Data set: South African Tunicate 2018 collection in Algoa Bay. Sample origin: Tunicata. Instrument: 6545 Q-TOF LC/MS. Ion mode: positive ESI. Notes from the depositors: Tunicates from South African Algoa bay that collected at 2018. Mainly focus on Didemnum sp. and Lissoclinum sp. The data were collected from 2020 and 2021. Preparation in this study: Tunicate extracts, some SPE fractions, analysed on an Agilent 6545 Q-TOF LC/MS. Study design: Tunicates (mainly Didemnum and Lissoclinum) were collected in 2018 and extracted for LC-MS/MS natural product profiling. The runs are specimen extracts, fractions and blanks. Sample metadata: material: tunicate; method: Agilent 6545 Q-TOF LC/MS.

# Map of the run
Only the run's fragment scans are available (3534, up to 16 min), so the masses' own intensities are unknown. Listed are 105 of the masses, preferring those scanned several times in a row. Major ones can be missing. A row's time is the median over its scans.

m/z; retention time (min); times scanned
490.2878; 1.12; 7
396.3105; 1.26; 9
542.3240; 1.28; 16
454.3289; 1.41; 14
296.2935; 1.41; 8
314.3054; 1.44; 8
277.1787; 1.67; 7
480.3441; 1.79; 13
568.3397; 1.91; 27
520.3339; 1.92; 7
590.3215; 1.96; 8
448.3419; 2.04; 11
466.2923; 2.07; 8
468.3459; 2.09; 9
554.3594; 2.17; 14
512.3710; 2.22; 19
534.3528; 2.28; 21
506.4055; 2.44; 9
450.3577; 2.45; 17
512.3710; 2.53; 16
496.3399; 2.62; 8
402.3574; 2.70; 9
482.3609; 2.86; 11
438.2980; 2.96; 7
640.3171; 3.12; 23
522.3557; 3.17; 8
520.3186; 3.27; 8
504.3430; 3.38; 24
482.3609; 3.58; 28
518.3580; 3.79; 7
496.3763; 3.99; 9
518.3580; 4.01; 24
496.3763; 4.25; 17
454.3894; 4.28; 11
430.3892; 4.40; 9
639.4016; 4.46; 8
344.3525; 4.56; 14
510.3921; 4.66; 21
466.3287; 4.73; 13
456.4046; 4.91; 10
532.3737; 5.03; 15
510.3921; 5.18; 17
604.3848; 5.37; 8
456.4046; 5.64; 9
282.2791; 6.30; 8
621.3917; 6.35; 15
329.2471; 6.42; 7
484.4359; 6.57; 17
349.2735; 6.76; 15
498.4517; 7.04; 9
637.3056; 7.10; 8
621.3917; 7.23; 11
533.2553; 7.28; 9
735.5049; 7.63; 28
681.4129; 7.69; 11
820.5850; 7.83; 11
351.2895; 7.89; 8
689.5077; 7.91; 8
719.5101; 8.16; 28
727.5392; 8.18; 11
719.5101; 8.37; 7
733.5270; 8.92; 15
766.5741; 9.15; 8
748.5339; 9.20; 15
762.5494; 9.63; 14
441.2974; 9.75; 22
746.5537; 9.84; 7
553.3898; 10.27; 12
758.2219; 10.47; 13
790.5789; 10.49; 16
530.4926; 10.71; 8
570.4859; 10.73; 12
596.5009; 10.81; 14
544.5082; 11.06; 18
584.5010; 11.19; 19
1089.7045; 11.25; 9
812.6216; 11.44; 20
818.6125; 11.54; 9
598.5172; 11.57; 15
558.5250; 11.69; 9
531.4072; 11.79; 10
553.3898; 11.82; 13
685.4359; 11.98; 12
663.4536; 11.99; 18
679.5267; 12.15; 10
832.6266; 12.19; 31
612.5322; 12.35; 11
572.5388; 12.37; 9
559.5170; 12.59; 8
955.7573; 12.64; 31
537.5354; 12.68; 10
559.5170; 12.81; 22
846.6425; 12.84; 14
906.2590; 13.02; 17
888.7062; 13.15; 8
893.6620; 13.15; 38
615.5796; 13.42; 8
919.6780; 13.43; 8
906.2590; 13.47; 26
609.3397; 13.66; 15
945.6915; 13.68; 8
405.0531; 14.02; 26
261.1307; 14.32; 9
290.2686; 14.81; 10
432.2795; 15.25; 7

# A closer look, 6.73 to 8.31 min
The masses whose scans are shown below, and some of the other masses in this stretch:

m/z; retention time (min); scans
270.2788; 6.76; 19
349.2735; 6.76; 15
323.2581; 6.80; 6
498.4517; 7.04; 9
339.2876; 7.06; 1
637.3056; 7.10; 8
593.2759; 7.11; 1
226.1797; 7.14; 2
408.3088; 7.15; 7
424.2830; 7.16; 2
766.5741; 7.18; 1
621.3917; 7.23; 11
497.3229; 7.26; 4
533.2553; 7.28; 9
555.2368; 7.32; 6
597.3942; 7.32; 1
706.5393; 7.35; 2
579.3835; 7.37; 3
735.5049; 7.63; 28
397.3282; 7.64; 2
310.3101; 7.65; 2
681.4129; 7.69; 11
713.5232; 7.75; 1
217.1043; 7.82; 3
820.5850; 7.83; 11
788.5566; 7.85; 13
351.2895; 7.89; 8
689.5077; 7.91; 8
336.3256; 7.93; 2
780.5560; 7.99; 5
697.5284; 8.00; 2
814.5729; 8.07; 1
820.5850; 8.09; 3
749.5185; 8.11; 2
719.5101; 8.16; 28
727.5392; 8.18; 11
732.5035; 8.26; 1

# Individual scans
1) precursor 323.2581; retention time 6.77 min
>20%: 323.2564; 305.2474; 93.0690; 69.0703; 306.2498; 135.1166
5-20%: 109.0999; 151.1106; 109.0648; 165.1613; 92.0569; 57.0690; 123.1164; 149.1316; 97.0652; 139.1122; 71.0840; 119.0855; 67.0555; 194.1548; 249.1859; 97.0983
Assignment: The ion is C20H35O3+.
Peak formulas, by exact mass:
- 57.0690 C4H9+
- 69.0703 C5H9+
- 93.0690 C7H9+
- 97.0652 C6H9O+
- 109.0648 C7H9O+
- 109.0999 C8H13+
- 119.0855 C9H11+
- 123.1164 C9H15+
- 135.1166 C10H15+
- 139.1122 C9H15O+
- 149.1316 C11H17+
- 151.1106 C10H15O+
- 305.2474 C20H33O2+ loss of H2O
- 323.2564 precursor

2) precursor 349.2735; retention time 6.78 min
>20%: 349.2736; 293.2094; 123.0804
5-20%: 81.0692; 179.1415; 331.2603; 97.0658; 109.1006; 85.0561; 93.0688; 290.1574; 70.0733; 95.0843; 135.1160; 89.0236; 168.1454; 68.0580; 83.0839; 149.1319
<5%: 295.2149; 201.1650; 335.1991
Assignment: The ion is C22H37O3+.

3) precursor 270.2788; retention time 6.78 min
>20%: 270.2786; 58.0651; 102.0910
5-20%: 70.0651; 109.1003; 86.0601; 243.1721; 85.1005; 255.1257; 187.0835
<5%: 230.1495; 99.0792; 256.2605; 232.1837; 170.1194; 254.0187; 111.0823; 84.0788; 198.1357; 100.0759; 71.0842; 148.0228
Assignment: Ion C17H36NO+, likely [M+H]+ of C17H35NO; structure open.
Peak formulas, by exact mass:
- 58.0651 C3H8N+
- 70.0651 C4H8N+
- 85.1005 C6H13+
- 86.0601 C4H8NO+
- 99.0792 C6H11O+
- 100.0759 C5H10NO+
- 102.0910 C5H12NO+
- 109.1003 C8H13+
- 270.2786 precursor
Possible structures for C17H35NO [M+H]+ (probability):
- 4-tridecylmorpholine, CCCCCCCCCCCCCN1CCOCC1 (29%)
- none of these (71%)

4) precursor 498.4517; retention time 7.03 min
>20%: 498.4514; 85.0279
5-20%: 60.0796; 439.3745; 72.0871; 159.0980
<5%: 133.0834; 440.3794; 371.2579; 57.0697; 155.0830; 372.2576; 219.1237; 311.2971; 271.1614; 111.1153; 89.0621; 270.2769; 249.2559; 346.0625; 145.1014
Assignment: [M+H]+ of CAR 23:0, C30H59NO4 (rule-based lipid annotation). Branching and the place of the chain on the backbone are not determined.
Peak formulas, by exact mass:
- 57.0697 C4H9+
- 60.0796 C3H10N+
- 85.0279 C4H5O2+
- 249.2559 C18H33+
- 270.2769 C17H36NO+
- 439.3745 C27H51O4+ loss of C3H9N
- 498.4514 precursor

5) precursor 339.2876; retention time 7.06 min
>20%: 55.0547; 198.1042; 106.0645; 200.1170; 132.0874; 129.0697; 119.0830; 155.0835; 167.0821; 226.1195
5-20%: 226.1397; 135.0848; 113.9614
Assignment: Ion formula probably C21H39O3+. This scan alone may not settle the call. Some main peaks are unassigned, so the spectrum may be mixed.

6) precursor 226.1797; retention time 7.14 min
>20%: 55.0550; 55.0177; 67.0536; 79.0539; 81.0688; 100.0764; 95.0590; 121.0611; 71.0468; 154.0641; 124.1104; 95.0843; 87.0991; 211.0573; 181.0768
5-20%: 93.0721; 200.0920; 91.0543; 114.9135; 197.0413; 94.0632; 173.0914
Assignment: The ion is C13H24NO2+.
Peak formulas, by exact mass:
- 55.0177 C3H3O+
- 55.0550 C4H7+
- 67.0536 C5H7+
- 79.0539 C6H7+
- 81.0688 C6H9+
- 91.0543 C7H7+
- 95.0843 C7H11+
- 100.0764 C5H10NO+

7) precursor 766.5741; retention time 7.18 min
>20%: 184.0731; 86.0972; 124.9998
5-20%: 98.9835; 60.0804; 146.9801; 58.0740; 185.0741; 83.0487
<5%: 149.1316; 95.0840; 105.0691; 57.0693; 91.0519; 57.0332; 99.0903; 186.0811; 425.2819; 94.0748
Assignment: The ion is C44H81NO7P+. Likely class: Glycerophospholipids.
Peak formulas, by exact mass:
- 57.0693 C4H9+
- 60.0804 C3H10N+
- 83.0487 C5H7O+
- 98.9835 H4O4P+
- 105.0691 C8H9+
- 124.9998 C2H6O4P+
- 149.1316 C11H17+
- 184.0731 C5H15NO4P+

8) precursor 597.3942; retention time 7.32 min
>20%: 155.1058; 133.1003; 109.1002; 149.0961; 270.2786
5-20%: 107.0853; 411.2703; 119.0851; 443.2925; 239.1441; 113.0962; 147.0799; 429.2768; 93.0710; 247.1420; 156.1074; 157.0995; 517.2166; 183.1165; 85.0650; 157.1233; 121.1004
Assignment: Ion formula probably C40H53O4+.
Peak formulas, by exact mass:
- 85.0650 C5H9O+
- 107.0853 C8H11+
- 109.1002 C8H13+
- 113.0962 C7H13O+
- 119.0851 C9H11+
- 121.1004 C9H13+
- 133.1003 C10H13+
- 147.0799 C10H11O+
- 149.0961 C10H13O+
- 155.1058 C9H15O2+
- 183.1165 C14H15+
- 429.2768 C30H37O2+
- 443.2925 C31H39O2+

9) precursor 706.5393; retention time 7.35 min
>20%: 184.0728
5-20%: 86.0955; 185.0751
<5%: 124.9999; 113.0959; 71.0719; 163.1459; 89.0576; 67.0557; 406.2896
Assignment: phosphatidylcholine; PC 30:0; C38H76NO8P; [M+H]+. Only the total of carbons and double bonds is known.
Peak formulas, by exact mass:
- 86.0955 C5H12N+
- 184.0728 C5H15NO4P+

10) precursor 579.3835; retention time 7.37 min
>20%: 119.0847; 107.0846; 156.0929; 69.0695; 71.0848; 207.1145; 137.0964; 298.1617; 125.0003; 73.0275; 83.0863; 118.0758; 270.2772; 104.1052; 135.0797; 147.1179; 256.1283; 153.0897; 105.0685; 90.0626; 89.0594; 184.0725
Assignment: By mass alone: 137.0964 C9H13O+, 119.0847 C9H11+, 107.0846 C8H11+, 89.0594 C4H9O2+, 73.0275 C3H5O2+, 71.0848 C5H11+, 69.0695 C5H9+. Often a marker: 89.0594 (polyethylene glycol unit); isomers are possible.

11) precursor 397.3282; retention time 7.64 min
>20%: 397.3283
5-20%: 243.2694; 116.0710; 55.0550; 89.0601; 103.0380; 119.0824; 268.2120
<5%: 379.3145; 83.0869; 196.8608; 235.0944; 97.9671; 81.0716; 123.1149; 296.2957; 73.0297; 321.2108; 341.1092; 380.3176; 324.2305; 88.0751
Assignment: By mass alone: 116.0710 C5H10NO2+, 103.0380 C4H7O3+, 89.0601 C4H9O2+, 88.0751 C4H10NO+, 55.0550 C4H7+. Often a marker: 89.0601 (polyethylene glycol unit); isomers are possible.

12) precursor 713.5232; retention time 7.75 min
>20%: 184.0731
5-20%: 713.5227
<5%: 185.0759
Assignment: Tentatively the lipid SM 34:4;O3 (C39H73N2O7P, [M+H]+).
Peak formulas, by exact mass:
- 184.0731 C5H15NO4P+
- 713.5227 precursor

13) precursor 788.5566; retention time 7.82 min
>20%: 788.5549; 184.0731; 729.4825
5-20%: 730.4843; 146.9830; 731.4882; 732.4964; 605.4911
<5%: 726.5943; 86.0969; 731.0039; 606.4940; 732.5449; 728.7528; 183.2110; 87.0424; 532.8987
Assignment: Ion formula probably C44H80NNaO7P+.
Peak formulas, by exact mass:
- 86.0969 C5H12N+
- 146.9830 C4H4O4P+
- 729.4825 C41H71NaO7P+ loss of C3H9N
- 788.5549 precursor

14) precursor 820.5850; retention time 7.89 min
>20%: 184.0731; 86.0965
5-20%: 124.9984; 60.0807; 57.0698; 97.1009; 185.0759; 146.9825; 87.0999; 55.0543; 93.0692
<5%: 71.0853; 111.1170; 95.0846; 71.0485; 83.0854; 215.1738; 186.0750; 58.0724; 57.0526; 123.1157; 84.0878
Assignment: Ion C47H83NO8P+, likely [M+H]+ of C47H82NO8P; structure open. Likely class: Glycerophospholipids.
Peak formulas, by exact mass:
- 55.0543 C4H7+
- 57.0698 C4H9+
- 60.0807 C3H10N+
- 71.0853 C5H11+
- 86.0965 C5H12N+
- 93.0692 C7H9+
- 97.1009 C7H13+
- 111.1170 C8H15+
- 184.0731 C5H15NO4P+

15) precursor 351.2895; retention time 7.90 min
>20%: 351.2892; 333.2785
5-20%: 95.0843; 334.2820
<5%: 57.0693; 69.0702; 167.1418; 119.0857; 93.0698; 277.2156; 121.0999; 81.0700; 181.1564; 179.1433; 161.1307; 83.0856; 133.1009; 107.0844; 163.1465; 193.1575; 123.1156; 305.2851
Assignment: The ion is C22H39O3+.
Peak formulas, by exact mass:
- 57.0693 C4H9+
- 69.0702 C5H9+
- 81.0700 C6H9+
- 83.0856 C6H11+
- 93.0698 C7H9+
- 95.0843 C7H11+
- 107.0844 C8H11+
- 119.0857 C9H11+
- 121.0999 C9H13+
- 123.1156 C9H15+
- 133.1009 C10H13+
- 167.1418 C11H19O+
- 179.1433 C12H19O+
- 193.1575 C13H21O+
- 277.2156 C18H29O2+ loss of C4H10O
- 333.2785 C22H37O2+ loss of H2O
- 351.2892 precursor

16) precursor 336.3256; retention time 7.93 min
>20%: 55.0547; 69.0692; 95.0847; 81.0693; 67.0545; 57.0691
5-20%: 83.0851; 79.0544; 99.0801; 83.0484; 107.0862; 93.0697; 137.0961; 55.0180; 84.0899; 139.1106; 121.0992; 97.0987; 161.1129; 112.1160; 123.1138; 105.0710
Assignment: The ion is C22H42NO+.
Peak formulas, by exact mass:
- 55.0180 C3H3O+
- 55.0547 C4H7+
- 57.0691 C4H9+
- 67.0545 C5H7+
- 69.0692 C5H9+
- 79.0544 C6H7+
- 81.0693 C6H9+
- 83.0484 C5H7O+
- 83.0851 C6H11+
- 93.0697 C7H9+
- 95.0847 C7H11+
- 99.0801 C6H11O+
- 107.0862 C8H11+
- 137.0961 C9H13O+
- 139.1106 C9H15O+

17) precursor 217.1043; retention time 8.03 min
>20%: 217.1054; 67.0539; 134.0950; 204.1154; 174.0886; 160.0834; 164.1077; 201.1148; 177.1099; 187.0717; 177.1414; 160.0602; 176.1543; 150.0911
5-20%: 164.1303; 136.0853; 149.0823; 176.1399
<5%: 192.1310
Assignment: By mass alone: 150.0911 C9H12NO+, 67.0539 C5H7+.

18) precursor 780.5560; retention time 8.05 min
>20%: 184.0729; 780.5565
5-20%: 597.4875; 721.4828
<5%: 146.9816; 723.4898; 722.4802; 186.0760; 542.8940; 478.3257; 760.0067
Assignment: Ion formula probably C42H80NNaO8P+.
Peak formulas, by exact mass:
- 146.9816 C2H5NaO4P+
- 597.4875 C39H65O4+
- 780.5565 precursor

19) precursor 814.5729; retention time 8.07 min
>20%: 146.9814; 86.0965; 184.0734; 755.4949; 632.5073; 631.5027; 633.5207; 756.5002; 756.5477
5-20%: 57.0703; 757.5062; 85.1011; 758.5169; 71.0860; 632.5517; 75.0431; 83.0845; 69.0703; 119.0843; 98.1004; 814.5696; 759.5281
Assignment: Ion C46H82NNaO7P+, likely [M+Na]+ of C46H82NO7P; structure open. Likely class: Glycerophospholipids.
Peak formulas, by exact mass:
- 57.0703 C4H9+
- 69.0703 C5H9+
- 71.0860 C5H11+
- 75.0431 C3H7O2+
- 83.0845 C6H11+
- 85.1011 C6H13+
- 86.0965 C5H12N+
- 119.0843 C9H11+
- 146.9814 C2H5NaO4P+
- 755.4949 C43H73NaO7P+ loss of C3H9N
- 756.5002 C43H74NaO7P+•
- 758.5169 C43H76NaO7P+•
- 814.5696 precursor

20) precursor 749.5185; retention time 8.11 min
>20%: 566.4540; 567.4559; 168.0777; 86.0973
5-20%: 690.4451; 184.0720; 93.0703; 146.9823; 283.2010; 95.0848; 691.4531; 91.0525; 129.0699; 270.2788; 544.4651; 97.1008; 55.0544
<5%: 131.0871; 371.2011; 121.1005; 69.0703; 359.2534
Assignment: Ion formula probably C40H75N2NaO7P+. This scan alone may not settle the call.
Peak formulas, by exact mass:
- 55.0544 C4H7+
- 93.0703 C7H9+
- 95.0848 C7H11+
- 97.1008 C7H13+
- 121.1005 C9H13+
- 129.0699 C10H9+
- 146.9823 C2H5NaO4P+
- 270.2788 C17H36NO+
- 690.4451 C37H66NNaO7P+ loss of C3H9N

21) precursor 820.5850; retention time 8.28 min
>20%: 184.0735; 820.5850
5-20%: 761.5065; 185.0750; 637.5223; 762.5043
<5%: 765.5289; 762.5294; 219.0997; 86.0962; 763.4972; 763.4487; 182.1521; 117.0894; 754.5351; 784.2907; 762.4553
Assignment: Ion formula probably C47H83NO8P+.
Peak formulas, by exact mass:
- 184.0735 C5H15NO4P+
- 219.0997 C13H15O3+
- 761.5065 C44H74O8P+ loss of C3H9N
- 762.5043 C43H73NO8P+ loss of C4H10
- 820.5850 precursor

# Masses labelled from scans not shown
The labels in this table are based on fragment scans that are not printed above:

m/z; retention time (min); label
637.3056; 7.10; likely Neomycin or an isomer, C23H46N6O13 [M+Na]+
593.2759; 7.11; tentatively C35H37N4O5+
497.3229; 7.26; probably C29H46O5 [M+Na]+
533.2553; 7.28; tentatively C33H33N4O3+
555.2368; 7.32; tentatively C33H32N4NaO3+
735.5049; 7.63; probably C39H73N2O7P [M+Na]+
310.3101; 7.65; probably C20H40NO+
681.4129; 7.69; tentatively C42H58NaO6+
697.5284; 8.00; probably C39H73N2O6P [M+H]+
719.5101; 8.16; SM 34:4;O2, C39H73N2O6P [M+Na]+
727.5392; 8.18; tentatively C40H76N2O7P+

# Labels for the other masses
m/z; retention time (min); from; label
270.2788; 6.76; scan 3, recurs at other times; probably C17H35NO [M+H]+ (perhaps background, or a peak's tail)
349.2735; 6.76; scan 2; probably C22H37O3+
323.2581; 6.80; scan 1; C20H35O3+
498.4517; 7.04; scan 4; CAR 23:0, C30H59NO4 [M+H]+
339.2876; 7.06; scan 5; tentatively C21H39O3+ (the spectrum may be mixed)
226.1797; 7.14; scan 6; C13H24NO2+
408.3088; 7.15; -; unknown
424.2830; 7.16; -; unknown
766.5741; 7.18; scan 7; C44H81NO7P+
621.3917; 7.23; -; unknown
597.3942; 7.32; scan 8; tentatively C40H53O4+
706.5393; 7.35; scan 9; PC 30:0, C38H76NO8P [M+H]+
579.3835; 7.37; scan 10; unknown
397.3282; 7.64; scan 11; unknown
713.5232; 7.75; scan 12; tentatively SM 34:4;O3, C39H73N2O7P [M+H]+
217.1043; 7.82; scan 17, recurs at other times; unknown (perhaps background, or a peak's tail)
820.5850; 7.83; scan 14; probably C47H82NO8P [M+H]+
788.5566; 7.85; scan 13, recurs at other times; tentatively C44H80NNaO7P+ (perhaps background, or a peak's tail)
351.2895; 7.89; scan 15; C22H39O3+
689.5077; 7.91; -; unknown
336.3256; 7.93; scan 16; C22H42NO+
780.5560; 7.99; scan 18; tentatively C42H80NNaO8P+
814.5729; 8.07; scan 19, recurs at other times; probably C46H82NO7P [M+Na]+ (perhaps background, or a peak's tail)
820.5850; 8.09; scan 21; tentatively C47H83NO8P+
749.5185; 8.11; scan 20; tentatively C40H75N2NaO7P+
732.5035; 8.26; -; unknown